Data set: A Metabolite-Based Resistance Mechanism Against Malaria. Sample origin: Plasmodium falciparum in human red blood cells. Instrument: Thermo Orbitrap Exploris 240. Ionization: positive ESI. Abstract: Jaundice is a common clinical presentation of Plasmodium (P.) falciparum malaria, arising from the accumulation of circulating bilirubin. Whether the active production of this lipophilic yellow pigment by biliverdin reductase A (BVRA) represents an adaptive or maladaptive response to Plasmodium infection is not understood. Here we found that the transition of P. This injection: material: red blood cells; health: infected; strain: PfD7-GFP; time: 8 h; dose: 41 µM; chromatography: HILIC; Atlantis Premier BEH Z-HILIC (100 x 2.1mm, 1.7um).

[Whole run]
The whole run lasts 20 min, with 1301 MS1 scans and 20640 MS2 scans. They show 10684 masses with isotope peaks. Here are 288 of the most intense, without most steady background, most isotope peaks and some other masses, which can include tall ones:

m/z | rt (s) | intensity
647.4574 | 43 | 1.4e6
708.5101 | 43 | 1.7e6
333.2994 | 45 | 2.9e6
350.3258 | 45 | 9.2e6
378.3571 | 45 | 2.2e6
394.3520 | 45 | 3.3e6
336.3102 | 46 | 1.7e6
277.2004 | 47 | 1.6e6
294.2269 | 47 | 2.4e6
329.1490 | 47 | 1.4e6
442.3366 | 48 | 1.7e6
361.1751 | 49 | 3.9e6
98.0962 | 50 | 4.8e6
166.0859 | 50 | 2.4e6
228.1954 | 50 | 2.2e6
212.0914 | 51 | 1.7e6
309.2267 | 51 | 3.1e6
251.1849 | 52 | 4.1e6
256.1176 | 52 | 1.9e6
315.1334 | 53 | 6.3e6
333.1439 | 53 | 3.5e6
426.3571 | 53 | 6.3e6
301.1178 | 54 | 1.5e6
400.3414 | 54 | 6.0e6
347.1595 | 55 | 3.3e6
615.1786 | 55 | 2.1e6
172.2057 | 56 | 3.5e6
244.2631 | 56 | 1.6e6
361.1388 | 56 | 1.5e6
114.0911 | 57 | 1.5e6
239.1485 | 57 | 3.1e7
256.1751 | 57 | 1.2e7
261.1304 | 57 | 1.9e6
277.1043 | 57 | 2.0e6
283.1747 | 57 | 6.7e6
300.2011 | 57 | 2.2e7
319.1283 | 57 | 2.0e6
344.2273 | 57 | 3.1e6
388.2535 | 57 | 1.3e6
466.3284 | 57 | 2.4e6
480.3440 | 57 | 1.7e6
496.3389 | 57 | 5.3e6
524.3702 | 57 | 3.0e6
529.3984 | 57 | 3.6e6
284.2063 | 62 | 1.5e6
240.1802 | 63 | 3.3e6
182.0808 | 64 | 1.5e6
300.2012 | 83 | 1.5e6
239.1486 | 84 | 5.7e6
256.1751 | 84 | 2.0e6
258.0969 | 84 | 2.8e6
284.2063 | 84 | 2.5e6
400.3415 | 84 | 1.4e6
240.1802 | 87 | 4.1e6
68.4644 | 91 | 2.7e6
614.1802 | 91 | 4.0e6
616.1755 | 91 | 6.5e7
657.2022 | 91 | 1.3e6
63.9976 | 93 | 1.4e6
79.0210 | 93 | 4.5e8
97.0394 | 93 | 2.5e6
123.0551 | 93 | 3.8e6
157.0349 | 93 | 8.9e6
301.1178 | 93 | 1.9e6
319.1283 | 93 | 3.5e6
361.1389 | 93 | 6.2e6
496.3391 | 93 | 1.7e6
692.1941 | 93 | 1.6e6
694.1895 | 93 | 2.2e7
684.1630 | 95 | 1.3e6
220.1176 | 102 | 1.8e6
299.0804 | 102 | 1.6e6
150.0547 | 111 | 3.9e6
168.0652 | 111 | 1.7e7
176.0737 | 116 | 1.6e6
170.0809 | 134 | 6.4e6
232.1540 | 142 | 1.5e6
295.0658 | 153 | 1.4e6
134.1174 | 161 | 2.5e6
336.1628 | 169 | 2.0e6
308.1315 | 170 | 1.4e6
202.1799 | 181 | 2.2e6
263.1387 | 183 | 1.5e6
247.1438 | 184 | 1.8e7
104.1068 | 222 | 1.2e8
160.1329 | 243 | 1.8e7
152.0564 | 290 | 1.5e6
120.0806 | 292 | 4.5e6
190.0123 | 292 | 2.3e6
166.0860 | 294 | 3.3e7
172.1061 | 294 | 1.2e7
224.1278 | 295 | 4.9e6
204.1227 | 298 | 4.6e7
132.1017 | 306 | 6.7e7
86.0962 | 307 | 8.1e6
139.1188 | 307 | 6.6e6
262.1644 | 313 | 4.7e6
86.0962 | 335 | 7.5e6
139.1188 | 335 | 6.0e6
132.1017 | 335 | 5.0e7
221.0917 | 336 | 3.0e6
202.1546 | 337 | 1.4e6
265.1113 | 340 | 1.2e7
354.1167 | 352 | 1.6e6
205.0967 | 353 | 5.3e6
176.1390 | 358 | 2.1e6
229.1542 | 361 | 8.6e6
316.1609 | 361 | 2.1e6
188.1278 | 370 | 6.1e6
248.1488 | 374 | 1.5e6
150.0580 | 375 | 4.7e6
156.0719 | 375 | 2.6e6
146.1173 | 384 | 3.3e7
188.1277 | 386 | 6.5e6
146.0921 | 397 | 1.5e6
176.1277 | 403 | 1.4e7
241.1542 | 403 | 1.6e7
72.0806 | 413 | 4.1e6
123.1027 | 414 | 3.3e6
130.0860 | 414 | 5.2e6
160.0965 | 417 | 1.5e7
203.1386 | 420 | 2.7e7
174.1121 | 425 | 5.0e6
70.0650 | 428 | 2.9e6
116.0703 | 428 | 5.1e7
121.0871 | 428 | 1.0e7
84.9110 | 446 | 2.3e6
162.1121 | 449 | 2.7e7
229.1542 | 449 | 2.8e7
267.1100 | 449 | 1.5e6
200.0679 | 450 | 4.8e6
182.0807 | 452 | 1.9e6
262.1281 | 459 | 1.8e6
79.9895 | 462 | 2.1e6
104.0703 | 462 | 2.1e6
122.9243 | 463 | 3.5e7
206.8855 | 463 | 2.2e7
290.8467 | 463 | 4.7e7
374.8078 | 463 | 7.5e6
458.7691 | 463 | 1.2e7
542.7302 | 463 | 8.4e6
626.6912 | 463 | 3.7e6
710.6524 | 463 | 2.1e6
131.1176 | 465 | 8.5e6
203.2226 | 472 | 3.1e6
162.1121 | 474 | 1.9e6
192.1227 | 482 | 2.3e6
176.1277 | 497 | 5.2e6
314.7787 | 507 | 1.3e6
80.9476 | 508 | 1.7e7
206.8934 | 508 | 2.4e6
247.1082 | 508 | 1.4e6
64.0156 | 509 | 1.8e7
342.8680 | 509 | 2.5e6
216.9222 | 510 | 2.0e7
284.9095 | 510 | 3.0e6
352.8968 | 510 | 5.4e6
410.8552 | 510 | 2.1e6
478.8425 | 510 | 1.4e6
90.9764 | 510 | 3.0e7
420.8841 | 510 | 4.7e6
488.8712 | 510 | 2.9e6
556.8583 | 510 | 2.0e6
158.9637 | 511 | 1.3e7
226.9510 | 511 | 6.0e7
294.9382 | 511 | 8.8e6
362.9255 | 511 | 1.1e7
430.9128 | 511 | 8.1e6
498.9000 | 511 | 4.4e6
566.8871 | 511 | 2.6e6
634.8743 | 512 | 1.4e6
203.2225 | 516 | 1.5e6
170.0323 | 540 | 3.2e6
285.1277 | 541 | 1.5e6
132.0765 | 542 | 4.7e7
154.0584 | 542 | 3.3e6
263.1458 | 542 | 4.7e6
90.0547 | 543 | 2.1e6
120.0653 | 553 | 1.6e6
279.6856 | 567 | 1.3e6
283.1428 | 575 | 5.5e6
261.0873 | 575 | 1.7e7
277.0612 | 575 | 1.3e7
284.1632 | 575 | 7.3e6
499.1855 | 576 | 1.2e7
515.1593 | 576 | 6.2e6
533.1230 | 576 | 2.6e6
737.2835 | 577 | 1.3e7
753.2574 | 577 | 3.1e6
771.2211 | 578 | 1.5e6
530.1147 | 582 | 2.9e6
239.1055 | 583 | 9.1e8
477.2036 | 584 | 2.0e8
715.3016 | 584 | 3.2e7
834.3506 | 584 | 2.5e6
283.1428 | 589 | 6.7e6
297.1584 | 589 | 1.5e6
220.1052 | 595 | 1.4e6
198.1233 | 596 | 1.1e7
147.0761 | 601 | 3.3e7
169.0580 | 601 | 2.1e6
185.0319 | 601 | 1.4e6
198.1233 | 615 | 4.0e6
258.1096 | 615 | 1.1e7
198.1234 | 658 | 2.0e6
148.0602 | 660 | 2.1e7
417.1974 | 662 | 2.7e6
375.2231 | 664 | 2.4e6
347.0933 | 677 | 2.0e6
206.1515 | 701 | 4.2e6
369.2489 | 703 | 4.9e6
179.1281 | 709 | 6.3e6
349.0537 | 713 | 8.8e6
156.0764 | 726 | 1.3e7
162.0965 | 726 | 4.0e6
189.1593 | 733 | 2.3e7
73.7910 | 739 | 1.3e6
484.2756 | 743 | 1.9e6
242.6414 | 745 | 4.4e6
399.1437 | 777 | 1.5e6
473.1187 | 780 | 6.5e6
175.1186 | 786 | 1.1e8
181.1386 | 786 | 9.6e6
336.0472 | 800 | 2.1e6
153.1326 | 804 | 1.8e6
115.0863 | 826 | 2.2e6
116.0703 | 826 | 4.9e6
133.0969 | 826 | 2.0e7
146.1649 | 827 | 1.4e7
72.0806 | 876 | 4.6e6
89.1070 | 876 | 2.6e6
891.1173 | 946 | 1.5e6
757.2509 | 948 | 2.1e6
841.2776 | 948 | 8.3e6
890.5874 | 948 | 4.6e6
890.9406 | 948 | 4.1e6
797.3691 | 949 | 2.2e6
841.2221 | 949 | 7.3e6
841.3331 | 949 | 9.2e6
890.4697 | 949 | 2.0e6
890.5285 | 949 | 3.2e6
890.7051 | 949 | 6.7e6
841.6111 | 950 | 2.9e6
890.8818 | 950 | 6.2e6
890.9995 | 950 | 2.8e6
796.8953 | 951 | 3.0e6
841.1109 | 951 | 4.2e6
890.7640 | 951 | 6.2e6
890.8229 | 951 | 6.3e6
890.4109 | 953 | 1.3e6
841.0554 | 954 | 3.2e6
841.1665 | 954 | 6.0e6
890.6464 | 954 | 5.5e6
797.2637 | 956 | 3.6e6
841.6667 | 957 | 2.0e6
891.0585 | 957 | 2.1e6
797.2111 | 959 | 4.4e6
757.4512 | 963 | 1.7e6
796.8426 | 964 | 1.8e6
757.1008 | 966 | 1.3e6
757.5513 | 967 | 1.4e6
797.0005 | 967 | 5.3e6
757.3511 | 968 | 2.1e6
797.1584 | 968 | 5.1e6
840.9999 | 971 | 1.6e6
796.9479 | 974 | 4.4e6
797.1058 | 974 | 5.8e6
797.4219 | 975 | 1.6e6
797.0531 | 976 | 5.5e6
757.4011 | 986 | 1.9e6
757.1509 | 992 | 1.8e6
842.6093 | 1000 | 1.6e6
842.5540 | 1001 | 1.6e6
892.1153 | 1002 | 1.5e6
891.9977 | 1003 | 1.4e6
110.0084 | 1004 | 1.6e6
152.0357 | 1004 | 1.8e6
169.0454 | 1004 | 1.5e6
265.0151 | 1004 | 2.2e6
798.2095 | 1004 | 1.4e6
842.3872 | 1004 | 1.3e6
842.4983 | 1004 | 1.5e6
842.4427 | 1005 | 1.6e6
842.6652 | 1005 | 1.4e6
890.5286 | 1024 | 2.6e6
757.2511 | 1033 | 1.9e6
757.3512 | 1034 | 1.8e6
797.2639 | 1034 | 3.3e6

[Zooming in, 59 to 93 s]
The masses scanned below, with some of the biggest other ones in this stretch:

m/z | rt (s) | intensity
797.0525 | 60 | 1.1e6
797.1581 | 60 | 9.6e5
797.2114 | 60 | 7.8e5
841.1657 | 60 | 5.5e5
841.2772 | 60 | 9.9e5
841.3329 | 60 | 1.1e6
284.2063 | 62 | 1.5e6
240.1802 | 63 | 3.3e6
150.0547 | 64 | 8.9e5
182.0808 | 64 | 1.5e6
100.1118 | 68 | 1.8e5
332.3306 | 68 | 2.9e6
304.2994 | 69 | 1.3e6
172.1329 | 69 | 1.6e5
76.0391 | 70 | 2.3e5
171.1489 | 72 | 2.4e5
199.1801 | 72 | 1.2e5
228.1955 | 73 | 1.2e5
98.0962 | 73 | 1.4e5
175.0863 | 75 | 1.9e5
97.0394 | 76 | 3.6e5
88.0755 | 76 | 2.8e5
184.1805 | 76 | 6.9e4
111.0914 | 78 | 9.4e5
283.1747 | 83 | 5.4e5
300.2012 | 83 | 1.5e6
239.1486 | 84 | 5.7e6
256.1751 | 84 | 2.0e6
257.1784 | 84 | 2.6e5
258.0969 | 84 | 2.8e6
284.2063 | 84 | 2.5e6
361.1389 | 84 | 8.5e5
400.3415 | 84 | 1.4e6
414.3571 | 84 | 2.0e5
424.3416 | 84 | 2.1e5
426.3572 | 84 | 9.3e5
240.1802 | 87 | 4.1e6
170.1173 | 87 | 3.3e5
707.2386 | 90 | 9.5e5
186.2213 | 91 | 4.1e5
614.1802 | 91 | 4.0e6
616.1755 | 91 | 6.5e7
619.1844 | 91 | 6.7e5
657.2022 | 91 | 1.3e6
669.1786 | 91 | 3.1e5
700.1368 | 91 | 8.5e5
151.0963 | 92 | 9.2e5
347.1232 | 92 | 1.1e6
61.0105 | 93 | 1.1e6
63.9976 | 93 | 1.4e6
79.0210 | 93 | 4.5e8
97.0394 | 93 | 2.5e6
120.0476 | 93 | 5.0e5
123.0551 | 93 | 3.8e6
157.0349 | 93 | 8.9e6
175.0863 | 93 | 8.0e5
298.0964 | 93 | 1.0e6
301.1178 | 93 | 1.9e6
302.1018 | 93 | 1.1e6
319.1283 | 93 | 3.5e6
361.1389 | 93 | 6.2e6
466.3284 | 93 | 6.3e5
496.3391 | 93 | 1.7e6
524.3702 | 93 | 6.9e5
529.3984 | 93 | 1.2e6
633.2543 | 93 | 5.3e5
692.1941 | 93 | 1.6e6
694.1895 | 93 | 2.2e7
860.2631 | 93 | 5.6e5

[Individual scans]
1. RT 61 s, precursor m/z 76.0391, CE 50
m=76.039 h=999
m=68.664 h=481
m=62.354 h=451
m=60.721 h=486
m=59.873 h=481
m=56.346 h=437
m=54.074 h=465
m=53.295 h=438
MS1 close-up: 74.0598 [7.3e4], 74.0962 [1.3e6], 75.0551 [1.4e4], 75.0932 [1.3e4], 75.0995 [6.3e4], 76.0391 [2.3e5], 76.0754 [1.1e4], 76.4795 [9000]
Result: Tentative composition C2H6NO2+. A better scan would help confirm this. Some main peaks are unassigned, so the spectrum may be mixed.

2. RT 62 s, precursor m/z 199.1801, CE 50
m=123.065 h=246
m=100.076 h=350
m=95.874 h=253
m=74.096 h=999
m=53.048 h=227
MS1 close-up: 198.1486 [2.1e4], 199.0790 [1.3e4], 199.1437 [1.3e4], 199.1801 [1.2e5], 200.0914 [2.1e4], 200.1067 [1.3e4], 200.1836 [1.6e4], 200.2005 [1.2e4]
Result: Likely formula C11H22N2O ([M+H]+, ion C11H23N2O+). Estimated probability 0.77. Class: Organic carbonic acids and derivatives.
Ranked candidates for C11H22N2O [M+H]+: 3-cyclohexyl-1,1-diethylurea, CCN(CC)C(=O)NC1CCCCC1 0.37 | not listed 0.63
Peak assignments: 100.076 C5H10NO+ | 74.096 C4H12N+

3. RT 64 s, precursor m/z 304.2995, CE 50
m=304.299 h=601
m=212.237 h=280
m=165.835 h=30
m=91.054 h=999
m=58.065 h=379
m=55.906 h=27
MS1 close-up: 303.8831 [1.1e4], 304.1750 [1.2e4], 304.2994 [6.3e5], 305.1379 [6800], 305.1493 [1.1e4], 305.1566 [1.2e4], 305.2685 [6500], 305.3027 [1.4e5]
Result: Ion formula C21H38N+; adduct and structure open. Estimated probability 1.00.
Peak assignments: 304.299 precursor | 212.237 C14H30N+ | 91.054 C7H7+ | 58.065 C3H8N+

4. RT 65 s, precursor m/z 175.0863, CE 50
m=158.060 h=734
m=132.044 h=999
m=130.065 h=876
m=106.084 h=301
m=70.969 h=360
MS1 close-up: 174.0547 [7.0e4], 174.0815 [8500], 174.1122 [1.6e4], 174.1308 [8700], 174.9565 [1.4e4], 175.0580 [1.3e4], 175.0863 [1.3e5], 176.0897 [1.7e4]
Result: Likely formula C10H10N2O ([M+H]+, ion C10H11N2O+). Estimated probability 0.93.
Ranked candidates for C10H10N2O [M+H]+: indole-3-acetamide, NC(=O)Cc1c[nH]c2ccccc12 0.34 | not listed 0.66
Peak assignments: 158.060 C10H8NO+ | 132.044 C8H6NO+ | 130.065 C9H8N+

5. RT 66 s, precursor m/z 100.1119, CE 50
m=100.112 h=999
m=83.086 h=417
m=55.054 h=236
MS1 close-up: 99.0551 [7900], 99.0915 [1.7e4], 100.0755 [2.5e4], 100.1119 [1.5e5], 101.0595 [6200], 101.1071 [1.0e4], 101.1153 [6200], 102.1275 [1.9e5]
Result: Ion formula C6H14N+; adduct and structure open. Estimated probability 1.00.
Peak assignments: 100.112 precursor | 83.086 C6H11+ | 55.054 C4H7+

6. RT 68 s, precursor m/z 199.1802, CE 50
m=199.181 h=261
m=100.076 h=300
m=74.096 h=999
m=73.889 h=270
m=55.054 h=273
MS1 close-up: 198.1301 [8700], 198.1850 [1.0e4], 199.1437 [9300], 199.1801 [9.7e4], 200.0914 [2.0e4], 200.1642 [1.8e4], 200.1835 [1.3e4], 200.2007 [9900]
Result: Likely formula C11H22N2O ([M+H]+, ion C11H23N2O+). Estimated probability 0.91. Class: Organic carbonic acids and derivatives.
Ranked candidates for C11H22N2O [M+H]+: 3-cyclohexyl-1,1-diethylurea, CCN(CC)C(=O)NC1CCCCC1 0.49 | not listed 0.51
Peak assignments: 199.181 precursor | 100.076 C5H10NO+ | 74.096 C4H12N+ | 55.054 C4H7+

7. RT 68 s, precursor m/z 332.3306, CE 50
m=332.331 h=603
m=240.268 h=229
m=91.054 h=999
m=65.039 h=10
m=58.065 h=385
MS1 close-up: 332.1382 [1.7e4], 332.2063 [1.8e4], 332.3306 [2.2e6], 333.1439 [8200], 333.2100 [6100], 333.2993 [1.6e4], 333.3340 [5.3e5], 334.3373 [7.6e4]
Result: [M]+ of C23H42N: Benzyl-dimethyl-tetradecylammonium, CCCCCCCCCCCCCC[N+](C)(C)Cc1ccccc1, or an isomer much like it. Estimated probability 0.97. Class: Benzene and substituted derivatives.
Peak assignments: 332.331 precursor | 240.268 C16H34N+ | 91.054 C7H7+ | 58.065 C3H8N+

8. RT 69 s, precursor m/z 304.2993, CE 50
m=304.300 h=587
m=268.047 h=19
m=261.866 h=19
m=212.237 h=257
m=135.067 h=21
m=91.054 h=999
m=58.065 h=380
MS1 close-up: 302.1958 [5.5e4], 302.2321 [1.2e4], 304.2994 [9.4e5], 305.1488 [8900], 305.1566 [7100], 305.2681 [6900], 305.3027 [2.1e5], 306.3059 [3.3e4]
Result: Ion formula C21H38N+; adduct and structure open. Estimated probability 1.00. Class: Benzene and substituted derivatives.
Peak assignments: 304.300 precursor | 212.237 C14H30N+ | 91.054 C7H7+ | 58.065 C3H8N+

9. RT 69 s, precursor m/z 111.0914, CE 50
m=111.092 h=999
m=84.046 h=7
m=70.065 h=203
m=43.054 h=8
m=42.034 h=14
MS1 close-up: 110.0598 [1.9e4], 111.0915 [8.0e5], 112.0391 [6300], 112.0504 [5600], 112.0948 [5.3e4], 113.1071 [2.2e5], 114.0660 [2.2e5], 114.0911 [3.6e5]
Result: Ion formula C6H11N2+; adduct and structure open. Estimated probability 0.99.
Peak assignments: 111.092 precursor | 70.065 C4H8N+ | 43.054 C3H7+ | 42.034 C2H4N+

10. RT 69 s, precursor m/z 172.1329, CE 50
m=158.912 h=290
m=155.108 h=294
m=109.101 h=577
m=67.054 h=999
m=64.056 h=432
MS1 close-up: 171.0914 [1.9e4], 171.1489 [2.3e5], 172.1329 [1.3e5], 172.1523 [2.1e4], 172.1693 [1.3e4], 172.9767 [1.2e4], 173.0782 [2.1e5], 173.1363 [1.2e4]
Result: Ion formula C9H18NO2+; adduct and structure open. Estimated probability 1.00.
Peak assignments: 109.101 C8H13+ | 67.054 C5H7+

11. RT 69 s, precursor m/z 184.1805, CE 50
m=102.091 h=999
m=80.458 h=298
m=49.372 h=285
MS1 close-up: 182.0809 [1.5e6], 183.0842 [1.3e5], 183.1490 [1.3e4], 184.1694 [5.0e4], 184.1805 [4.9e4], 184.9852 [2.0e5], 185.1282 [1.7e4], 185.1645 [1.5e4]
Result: Tentative composition C10H22N3+. Another ion of the same compound would help confirm this. Some main peaks are unassigned, so the spectrum may be mixed. The spectrum may be mixed.

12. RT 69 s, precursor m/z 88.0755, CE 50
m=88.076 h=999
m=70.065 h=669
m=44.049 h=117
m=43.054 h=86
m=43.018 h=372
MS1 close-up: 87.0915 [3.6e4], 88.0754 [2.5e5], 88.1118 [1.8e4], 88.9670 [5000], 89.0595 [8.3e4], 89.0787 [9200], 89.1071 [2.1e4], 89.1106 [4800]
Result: Likely formula C4H9NO ([M+H]+, ion C4H10NO+). Estimated probability 0.92.
Ranked candidates for C4H9NO [M+H]+: Dimethylacetamide, CC(=O)N(C)C 0.06 | 3-aminobutan-2-one, CC(=O)C(C)N 0.05 | not listed 0.89
Peak assignments: 88.076 precursor | 70.065 C4H8N+ | 44.049 C2H6N+ | 43.054 C3H7+ | 43.018 C2H3O+

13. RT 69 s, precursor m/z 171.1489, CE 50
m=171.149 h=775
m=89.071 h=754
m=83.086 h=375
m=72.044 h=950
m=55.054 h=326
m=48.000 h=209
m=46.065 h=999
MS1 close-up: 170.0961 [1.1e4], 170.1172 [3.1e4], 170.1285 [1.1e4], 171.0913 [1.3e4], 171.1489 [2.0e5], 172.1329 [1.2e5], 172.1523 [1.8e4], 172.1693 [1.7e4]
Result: C9H18N2O, seen as [M+H]+; assigned to 3-Cyclohexyl-1,1-dimethylurea, CN(C)C(=O)NC1CCCCC1. Estimated probability 0.92. Class: Organic carbonic acids and derivatives.
Ranked candidates for C9H18N2O [M+H]+: 3-Cyclohexyl-1,1-dimethylurea, CN(C)C(=O)NC1CCCCC1 0.92 | not listed 0.08
Peak assignments: 171.149 precursor | 89.071 C3H9N2O+ | 83.086 C6H11+ (*C1CCCCC1) | 72.044 C3H6NO+ | 55.054 C4H7+ | 48.000 C4+• | 46.065 C2H8N+

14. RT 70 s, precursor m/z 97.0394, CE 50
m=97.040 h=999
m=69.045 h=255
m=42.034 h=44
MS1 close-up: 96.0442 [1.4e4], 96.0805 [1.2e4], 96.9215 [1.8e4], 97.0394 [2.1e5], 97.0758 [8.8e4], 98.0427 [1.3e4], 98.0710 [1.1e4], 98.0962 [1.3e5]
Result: Likely formula C4H4N2O ([M+H]+, ion C4H5N2O+). Estimated probability 0.98.
Ranked candidates for C4H4N2O [M+H]+: 1H-imidazole-5-carbaldehyde, O=Cc1cnc[nH]1 0.49 | not listed 0.51
Peak assignments: 97.040 precursor | 69.045 C3H5N2+ | 42.034 C2H4N+

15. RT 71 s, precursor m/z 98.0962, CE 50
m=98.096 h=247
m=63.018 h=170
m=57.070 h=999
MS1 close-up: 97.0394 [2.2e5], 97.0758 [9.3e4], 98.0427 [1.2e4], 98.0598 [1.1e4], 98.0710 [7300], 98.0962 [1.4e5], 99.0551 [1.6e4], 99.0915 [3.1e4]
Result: Ion formula C6H12N+; adduct and structure open. Estimated probability 0.99.
Peak assignments: 98.096 precursor | 57.070 C4H9+

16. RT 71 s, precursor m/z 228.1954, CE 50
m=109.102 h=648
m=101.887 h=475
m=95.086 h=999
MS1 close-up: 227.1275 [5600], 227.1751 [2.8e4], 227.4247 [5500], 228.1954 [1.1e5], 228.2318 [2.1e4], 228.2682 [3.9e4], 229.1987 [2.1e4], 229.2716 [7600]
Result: Ion formula C13H26NO2+; adduct and structure open. Estimated probability 0.99.
Peak assignments: 109.102 C8H13+ | 95.086 C7H11+

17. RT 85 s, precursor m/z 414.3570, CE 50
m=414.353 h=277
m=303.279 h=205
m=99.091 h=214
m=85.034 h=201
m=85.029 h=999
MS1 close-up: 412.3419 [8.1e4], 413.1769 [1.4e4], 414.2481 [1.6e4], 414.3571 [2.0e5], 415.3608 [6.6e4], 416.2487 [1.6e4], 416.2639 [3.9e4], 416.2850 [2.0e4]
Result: Tentative composition C24H48NO4+. Estimated probability 0.89. Class: Fatty Acyls.
Peak assignments: 414.353 precursor | 85.029 C4H5O2+

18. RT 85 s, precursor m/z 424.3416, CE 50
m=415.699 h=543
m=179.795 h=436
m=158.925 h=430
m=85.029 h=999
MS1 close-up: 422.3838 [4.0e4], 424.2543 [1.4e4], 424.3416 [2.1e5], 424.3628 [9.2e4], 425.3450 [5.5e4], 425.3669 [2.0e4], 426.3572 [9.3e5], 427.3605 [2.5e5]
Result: Tentative composition C25H46NO4+. Some main peaks are unassigned, so the spectrum may be mixed.

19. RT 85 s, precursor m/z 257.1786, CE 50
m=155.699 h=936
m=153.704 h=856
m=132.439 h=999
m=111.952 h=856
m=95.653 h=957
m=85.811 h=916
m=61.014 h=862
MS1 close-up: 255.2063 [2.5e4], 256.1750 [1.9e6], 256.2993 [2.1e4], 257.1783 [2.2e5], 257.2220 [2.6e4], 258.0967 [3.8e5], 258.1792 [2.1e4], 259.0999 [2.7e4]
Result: Ion formula C10H26NO6+; adduct and structure open. What was isolated is the M+1 isotope of that ion.

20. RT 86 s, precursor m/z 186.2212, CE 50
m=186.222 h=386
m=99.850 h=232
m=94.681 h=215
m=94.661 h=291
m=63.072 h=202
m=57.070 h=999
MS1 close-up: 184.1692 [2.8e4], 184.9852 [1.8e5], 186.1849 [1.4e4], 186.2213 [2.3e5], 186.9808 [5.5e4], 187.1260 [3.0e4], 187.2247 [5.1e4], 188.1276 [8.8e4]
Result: Ion formula C12H28N+; adduct and structure open. Estimated probability 0.98. Class: Organonitrogen compounds. A better scan would help confirm this.
Peak assignments: 186.222 precursor | 57.070 C4H9+

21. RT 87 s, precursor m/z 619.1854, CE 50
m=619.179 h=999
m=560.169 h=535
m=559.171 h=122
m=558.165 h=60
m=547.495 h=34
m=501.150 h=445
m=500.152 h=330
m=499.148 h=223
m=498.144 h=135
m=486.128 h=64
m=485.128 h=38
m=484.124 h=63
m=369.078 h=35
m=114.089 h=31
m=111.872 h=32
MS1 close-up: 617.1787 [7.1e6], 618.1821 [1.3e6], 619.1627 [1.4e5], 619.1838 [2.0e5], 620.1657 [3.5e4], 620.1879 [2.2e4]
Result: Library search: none. Ranked ion formulas (unconfirmed): C40H28FN2O2S+ 0.21.

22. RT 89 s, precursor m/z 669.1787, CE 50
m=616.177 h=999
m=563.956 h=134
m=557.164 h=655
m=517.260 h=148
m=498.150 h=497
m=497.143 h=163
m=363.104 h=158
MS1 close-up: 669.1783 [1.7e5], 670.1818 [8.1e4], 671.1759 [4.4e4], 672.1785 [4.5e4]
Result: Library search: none. Ranked ion formulas (unconfirmed): C31H34NaO15+ 0.09.

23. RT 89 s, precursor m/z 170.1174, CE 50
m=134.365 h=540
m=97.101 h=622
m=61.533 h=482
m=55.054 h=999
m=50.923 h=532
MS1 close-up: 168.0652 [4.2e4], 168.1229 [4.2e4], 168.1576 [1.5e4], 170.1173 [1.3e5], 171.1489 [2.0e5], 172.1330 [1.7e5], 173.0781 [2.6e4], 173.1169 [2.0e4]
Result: Ion formula C9H16NO2+; adduct and structure open. Estimated probability 0.99.
Peak assignments: 97.101 C7H13+ | 55.054 C4H7+

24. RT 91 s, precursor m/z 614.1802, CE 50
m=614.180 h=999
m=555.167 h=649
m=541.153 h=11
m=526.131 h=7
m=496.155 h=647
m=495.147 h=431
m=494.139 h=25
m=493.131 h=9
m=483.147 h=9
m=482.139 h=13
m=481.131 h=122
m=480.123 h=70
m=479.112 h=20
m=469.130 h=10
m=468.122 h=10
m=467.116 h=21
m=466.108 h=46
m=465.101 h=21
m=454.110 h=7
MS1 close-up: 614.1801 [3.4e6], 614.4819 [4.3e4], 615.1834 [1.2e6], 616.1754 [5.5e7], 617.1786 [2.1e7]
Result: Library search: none. Ranked ion formulas (unconfirmed): C30H34ClN3O7P+ 0.09.

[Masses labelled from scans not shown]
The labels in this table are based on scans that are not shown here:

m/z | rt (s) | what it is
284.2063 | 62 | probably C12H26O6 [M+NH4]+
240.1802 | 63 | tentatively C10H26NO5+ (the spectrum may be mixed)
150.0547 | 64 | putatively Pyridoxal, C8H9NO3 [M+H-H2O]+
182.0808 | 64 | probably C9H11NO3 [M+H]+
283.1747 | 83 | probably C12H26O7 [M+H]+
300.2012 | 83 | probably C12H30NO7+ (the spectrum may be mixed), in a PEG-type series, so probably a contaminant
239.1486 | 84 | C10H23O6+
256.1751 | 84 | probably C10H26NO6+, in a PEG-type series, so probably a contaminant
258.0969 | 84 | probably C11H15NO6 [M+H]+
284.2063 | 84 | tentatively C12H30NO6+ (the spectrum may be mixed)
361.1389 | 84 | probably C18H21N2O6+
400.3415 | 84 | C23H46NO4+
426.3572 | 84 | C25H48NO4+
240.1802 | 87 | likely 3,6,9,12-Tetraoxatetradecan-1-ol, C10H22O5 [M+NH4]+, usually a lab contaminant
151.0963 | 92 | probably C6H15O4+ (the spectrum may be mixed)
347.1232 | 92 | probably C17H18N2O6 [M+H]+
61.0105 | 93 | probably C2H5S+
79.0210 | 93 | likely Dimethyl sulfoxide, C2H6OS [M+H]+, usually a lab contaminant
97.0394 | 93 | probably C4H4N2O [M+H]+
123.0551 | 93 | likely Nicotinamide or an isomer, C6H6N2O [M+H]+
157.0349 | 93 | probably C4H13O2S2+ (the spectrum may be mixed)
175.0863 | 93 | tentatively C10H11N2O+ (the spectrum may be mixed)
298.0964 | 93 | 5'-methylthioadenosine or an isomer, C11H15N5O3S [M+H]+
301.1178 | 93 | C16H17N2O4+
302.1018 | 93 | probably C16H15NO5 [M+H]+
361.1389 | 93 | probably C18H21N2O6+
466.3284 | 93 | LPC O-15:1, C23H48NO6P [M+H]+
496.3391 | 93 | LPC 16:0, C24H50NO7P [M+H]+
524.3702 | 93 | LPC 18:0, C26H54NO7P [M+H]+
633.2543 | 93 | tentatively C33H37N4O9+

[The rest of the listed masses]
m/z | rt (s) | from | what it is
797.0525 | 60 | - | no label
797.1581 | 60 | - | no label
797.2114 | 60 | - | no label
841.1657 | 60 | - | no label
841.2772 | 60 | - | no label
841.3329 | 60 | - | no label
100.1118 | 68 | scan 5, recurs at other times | C6H14N+ (perhaps background, or a peak's tail)
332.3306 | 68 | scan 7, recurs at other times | Benzyl-dimethyl-tetradecylammonium or an isomer, C23H42N [M]+, usually a lab contaminant (perhaps background, or a peak's tail)
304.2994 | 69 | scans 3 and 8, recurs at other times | C21H38N+ (perhaps background, or a peak's tail)
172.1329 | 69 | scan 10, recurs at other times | C9H18NO2+ (perhaps background, or a peak's tail)
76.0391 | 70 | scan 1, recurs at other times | tentatively C2H6NO2+ (the spectrum may be mixed) (perhaps background, or a peak's tail)
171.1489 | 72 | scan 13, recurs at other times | 3-Cyclohexyl-1,1-dimethylurea, C9H18N2O [M+H]+ (perhaps background, or a peak's tail)
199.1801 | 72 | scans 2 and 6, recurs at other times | probably C11H22N2O [M+H]+ (perhaps background, or a peak's tail)
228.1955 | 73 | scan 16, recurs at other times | C13H26NO2+ (perhaps background, or a peak's tail)
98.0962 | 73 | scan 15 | C6H12N+
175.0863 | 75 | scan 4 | probably C10H10N2O [M+H]+
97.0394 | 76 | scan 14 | probably C4H4N2O [M+H]+
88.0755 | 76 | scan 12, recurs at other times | probably C4H9NO [M+H]+ (perhaps background, or a peak's tail)
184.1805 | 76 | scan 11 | tentatively C10H22N3+ (the spectrum may be mixed)
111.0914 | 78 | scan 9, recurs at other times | C6H11N2+ (perhaps background, or a peak's tail)
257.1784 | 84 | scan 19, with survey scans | probably an isotope peak of 256.1751
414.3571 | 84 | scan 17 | tentatively C24H48NO4+
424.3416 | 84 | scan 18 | tentatively C25H46NO4+ (the spectrum may be mixed)
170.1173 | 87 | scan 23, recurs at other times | C9H16NO2+ (perhaps background, or a peak's tail)
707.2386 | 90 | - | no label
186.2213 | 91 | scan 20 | probably C12H28N+
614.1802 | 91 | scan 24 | no label
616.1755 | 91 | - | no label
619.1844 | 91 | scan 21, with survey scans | probably an isotope peak of 616.1755
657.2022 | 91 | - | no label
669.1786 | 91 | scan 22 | no label
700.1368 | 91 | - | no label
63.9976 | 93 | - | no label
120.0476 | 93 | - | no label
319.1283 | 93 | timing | probably [M+NH4]+ of the molecule that gives 302.1018 (C16H15NO5)
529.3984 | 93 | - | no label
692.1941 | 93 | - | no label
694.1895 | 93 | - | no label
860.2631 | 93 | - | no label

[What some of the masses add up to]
- At 93 s, 2 masses probably come from one molecule, C16H15NO5: 302.1018 [M+H]+ and 319.1283 [M+NH4]+.